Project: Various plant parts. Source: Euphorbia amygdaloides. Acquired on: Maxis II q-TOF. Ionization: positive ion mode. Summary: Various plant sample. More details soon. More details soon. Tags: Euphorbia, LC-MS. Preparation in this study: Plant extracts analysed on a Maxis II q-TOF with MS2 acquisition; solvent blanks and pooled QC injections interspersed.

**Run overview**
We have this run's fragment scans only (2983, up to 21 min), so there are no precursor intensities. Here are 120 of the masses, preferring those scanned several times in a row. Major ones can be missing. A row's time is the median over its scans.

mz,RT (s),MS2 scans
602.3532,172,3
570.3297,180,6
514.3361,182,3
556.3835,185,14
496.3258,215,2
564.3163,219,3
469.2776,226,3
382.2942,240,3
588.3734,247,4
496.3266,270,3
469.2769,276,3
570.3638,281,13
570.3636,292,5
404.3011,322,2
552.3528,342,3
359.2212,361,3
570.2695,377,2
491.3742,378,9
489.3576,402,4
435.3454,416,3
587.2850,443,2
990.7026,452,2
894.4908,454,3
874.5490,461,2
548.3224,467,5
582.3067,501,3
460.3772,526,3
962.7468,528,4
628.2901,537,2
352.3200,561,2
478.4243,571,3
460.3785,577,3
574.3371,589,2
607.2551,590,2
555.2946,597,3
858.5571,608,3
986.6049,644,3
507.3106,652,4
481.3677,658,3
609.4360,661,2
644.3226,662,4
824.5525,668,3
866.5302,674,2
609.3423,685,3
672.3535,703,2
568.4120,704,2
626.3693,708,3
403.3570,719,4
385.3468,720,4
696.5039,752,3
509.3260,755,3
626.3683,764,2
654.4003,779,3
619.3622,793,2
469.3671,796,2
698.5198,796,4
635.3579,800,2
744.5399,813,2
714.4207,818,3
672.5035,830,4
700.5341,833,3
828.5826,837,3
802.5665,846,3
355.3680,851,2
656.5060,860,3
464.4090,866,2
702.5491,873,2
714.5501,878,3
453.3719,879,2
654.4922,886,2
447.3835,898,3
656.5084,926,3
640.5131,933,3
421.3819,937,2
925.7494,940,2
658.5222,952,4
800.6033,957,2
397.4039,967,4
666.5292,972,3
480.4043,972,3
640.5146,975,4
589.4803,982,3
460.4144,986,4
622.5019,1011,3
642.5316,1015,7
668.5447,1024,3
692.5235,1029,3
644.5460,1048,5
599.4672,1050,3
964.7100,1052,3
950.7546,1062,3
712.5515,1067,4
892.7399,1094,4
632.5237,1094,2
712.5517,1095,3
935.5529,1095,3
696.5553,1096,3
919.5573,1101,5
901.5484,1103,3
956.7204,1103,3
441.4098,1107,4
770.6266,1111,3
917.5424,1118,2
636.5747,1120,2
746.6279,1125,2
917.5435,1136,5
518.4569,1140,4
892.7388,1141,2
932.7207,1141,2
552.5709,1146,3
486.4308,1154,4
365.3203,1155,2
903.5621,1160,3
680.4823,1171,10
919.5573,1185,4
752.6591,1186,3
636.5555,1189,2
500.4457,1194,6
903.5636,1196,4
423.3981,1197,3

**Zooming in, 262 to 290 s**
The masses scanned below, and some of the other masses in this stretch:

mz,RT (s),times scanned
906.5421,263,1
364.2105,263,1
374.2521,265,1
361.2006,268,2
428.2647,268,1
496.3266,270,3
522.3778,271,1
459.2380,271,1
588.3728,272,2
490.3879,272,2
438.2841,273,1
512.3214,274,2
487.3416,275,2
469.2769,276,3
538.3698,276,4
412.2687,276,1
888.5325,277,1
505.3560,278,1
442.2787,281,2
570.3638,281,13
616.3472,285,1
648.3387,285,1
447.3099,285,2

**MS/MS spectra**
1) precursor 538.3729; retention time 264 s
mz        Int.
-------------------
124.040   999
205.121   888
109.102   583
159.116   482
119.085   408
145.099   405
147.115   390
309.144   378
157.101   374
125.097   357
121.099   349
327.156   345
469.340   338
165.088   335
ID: Best ion formula, uncertain: C30H52NO7+.

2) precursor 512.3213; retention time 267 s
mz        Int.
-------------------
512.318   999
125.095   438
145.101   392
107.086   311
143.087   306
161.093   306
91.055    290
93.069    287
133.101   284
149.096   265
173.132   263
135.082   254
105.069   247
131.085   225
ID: Best ion formula, uncertain: C27H46NO8+.

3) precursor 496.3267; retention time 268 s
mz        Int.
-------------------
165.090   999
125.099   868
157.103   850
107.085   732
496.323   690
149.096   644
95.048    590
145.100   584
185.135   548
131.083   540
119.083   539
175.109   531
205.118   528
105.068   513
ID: Best ion formula, uncertain: C27H46NO7+.

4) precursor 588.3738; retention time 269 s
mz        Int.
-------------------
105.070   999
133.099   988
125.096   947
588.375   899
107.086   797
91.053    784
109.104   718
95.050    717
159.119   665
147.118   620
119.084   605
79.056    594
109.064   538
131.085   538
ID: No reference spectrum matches. Formula: undetermined. Fragments with one fitting formula: 131.085 C10H11+, 125.096 C8H13O+, 107.086 C8H11+, 105.070 C8H9+.

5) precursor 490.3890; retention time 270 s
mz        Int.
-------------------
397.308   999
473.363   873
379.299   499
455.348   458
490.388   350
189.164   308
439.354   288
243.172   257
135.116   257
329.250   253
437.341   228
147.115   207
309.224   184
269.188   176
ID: Likely formula C30H48O4 ([M+NH4]+, ion C30H52NO4+).
Fragment ions: 490.388 = C30H52NO4+ (precursor); 455.348 = C30H47O3+ loss of H2O + NH3; 397.308 = C27H41O2+; 379.299 = C27H39O+; 269.188 = C19H25O+; 147.115 = C11H15+; 135.116 = C10H15+

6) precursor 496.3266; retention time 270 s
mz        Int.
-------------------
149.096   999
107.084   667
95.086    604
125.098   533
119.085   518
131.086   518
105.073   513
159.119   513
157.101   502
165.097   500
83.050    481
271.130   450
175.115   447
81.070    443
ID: Ion formula C27H46NO7+; adduct and structure open.
Fragment ions: 271.130 = C17H19O3+; 157.101 = C12H13+; 149.096 = C10H13O+; 131.086 = C10H11+; 119.085 = C9H11+; 107.084 = C8H11+; 95.086 = C7H11+; 83.050 = C5H7O+; 81.070 = C6H9+

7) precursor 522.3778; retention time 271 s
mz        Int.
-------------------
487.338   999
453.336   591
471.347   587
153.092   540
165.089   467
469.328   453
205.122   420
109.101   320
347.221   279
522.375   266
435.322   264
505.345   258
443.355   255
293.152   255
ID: Best ion formula, uncertain: C30H52NO6+.
Fragment ions: 522.375 = C30H52NO6+ (precursor); 487.338 = C30H47O5+ loss of H2O + NH3; 469.328 = C30H45O4+ loss of 2 H2O + NH3; 347.221 = C21H31O4+; 205.122 = C13H17O2+; 165.089 = C10H13O2+; 109.101 = C8H13+

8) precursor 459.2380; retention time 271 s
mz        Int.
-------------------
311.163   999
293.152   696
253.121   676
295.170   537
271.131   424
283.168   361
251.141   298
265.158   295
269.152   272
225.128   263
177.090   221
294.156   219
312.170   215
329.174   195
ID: Best ion formula, uncertain: C26H35O7+.
Fragment ions: 329.174 = C20H25O4+; 312.170 = C20H24O3+•; 311.163 = C20H23O3+; 293.152 = C20H21O2+; 283.168 = C19H23O2+; 271.131 = C17H19O3+; 269.152 = C18H21O2+; 265.158 = C19H21O+; 253.121 = C17H17O2+; 251.141 = C18H19O+; 177.090 = C11H13O2+

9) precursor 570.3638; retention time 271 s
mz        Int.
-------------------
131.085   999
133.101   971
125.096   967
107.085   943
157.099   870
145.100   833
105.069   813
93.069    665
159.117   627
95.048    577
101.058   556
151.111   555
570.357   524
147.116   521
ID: Likely formula C30H48O9 ([M+NH4]+, ion C30H52NO9+).
Fragment ions: 570.357 = C30H52NO9+ (precursor); 159.117 = C12H15+; 157.099 = C12H13+; 151.111 = C10H15O+; 147.116 = C11H15+; 145.100 = C11H13+; 131.085 = C10H11+; 125.096 = C8H13O+; 107.085 = C8H11+; 105.069 = C8H9+; 101.058 = C5H9O2+; 95.048 = C6H7O+; 93.069 = C7H9+

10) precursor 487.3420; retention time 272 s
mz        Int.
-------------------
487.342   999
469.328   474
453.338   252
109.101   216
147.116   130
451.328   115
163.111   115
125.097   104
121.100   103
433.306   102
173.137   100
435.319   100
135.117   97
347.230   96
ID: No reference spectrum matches. Formula: undetermined. Fragments with one fitting formula: 147.116 C11H15+.

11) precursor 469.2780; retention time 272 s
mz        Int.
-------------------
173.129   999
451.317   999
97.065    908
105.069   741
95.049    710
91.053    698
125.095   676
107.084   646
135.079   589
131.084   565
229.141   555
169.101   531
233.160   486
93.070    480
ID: Best ion formula, uncertain: C25H41O8+.

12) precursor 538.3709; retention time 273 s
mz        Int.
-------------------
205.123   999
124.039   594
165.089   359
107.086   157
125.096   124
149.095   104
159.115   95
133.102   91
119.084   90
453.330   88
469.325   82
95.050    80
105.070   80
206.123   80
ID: Best ion formula, uncertain: C30H52NO7+. A better scan would help confirm this.

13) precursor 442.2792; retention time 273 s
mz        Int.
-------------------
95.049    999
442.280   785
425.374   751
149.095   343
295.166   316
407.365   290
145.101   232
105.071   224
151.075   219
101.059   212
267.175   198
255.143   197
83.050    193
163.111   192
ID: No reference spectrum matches. Formula: undetermined. Fragments with one fitting formula: 163.111 C11H15O+, 151.075 C9H11O2+, 149.095 C10H13O+, 145.101 C11H13+, 101.059 C5H9O2+.

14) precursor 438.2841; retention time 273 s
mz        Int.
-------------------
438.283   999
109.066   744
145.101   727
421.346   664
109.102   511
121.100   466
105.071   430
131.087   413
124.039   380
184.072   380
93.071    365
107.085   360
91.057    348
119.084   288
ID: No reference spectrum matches. Formula: undetermined. Fragments with one fitting formula: 145.101 C11H13+, 124.039 C6H6NO2+, 119.084 C9H11+, 107.085 C8H11+.

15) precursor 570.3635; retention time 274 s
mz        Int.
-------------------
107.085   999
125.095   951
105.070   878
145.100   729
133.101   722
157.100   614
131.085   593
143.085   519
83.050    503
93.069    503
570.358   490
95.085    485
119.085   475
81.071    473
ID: Likely formula C30H48O9 ([M+NH4]+, ion C30H52NO9+).
Fragment ions: 570.358 = C30H52NO9+ (precursor); 157.100 = C12H13+; 145.100 = C11H13+; 143.085 = C11H11+; 131.085 = C10H11+; 125.095 = C8H13O+; 119.085 = C9H11+; 107.085 = C8H11+; 105.070 = C8H9+; 95.085 = C7H11+; 93.069 = C7H9+

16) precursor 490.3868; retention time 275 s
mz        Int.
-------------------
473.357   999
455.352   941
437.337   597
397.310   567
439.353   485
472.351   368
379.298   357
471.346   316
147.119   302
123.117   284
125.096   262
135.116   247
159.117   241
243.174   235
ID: Best ion formula, uncertain: C30H52NO4+.

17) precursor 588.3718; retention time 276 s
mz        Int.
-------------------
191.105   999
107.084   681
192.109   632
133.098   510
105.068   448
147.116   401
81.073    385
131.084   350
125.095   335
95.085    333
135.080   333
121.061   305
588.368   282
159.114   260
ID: Best ion formula, uncertain: C30H54NO10+. This ion alone may not settle the call. Much of the strong signal is not assigned to this ion.

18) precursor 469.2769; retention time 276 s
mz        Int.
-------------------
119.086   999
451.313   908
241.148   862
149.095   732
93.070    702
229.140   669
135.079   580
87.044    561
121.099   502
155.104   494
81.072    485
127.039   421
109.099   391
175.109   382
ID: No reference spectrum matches. Formula: undetermined. Fragments with one fitting formula: 127.039 C6H7O3+, 93.070 C7H9+, 87.044 C4H7O2+.

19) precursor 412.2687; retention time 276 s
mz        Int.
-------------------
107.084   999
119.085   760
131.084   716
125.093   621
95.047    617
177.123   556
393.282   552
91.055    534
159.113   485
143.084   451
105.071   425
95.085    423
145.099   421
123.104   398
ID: Ion formula C22H38NO6+; adduct and structure open.

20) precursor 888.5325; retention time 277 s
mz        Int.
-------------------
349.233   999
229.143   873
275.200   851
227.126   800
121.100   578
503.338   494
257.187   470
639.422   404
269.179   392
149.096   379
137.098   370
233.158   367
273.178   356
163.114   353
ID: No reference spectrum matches. Formula: undetermined.

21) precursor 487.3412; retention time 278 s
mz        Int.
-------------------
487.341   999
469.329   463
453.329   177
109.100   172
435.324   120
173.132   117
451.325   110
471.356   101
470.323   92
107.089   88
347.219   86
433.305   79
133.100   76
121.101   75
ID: Ion formula C30H47O5+; adduct and structure open.

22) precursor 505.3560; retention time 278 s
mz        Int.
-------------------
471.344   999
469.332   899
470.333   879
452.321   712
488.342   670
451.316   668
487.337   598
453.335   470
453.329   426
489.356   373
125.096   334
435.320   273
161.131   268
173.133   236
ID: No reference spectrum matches. Formula: undetermined. Mass differences fit 2 H2O to 469.332. Fragments with one fitting formula: 125.096 C8H13O+.

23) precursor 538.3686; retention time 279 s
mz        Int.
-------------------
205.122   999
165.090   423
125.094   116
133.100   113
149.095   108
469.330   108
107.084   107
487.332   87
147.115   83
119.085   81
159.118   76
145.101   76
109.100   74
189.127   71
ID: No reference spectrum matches. Formula: undetermined. Fragments with one fitting formula: 147.115 C11H15+, 145.101 C11H13+, 119.085 C9H11+, 109.100 C8H13+.

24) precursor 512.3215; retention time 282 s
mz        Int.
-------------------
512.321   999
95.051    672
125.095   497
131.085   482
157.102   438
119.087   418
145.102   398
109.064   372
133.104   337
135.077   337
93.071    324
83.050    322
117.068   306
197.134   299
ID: Best ion formula, uncertain: C27H46NO8+.

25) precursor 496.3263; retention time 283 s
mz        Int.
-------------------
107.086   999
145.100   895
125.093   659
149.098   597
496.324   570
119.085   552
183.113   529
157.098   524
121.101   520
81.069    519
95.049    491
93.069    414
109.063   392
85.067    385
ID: Ion formula C27H46NO7+; adduct and structure open.

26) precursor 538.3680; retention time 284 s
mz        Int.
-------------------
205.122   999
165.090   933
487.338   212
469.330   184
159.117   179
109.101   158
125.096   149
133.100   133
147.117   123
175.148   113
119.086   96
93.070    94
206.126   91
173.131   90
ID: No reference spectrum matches. Formula: undetermined. Fragments with one fitting formula: 173.131 C13H17+, 125.096 C8H13O+, 119.086 C9H11+, 109.101 C8H13+, 93.070 C7H9+.

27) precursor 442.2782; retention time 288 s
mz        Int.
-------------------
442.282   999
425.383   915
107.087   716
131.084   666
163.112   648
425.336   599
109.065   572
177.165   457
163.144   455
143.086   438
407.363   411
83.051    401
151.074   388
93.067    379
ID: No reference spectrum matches. Formula: undetermined. Fragments with one fitting formula: 131.084 C10H11+, 109.065 C7H9O+.

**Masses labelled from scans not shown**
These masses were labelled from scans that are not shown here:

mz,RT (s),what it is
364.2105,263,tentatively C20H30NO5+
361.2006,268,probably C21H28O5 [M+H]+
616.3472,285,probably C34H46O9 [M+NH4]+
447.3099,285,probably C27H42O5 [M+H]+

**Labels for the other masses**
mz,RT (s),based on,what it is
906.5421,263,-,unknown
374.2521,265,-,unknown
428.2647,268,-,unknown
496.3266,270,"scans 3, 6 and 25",tentatively C27H46NO7+
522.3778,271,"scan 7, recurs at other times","tentatively C30H52NO6+ (perhaps background, or a peak's tail)"
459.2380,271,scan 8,tentatively C26H35O7+
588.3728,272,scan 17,tentatively C30H54NO10+ (the spectrum may be mixed)
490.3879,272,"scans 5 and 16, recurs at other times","probably C30H48O4 [M+NH4]+ (perhaps background, or a peak's tail)"
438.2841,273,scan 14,unknown
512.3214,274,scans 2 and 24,tentatively C27H46NO8+
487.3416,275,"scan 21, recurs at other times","probably C30H47O5+ (perhaps background, or a peak's tail)"
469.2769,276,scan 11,tentatively C25H41O8+
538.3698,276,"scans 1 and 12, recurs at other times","tentatively C30H52NO7+ (perhaps background, or a peak's tail)"
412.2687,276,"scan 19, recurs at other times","probably C22H38NO6+ (perhaps background, or a peak's tail)"
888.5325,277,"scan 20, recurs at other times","unknown (perhaps background, or a peak's tail)"
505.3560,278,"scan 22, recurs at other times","unknown (perhaps background, or a peak's tail)"
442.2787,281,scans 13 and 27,unknown
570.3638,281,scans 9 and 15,probably C30H48O9 [M+NH4]+
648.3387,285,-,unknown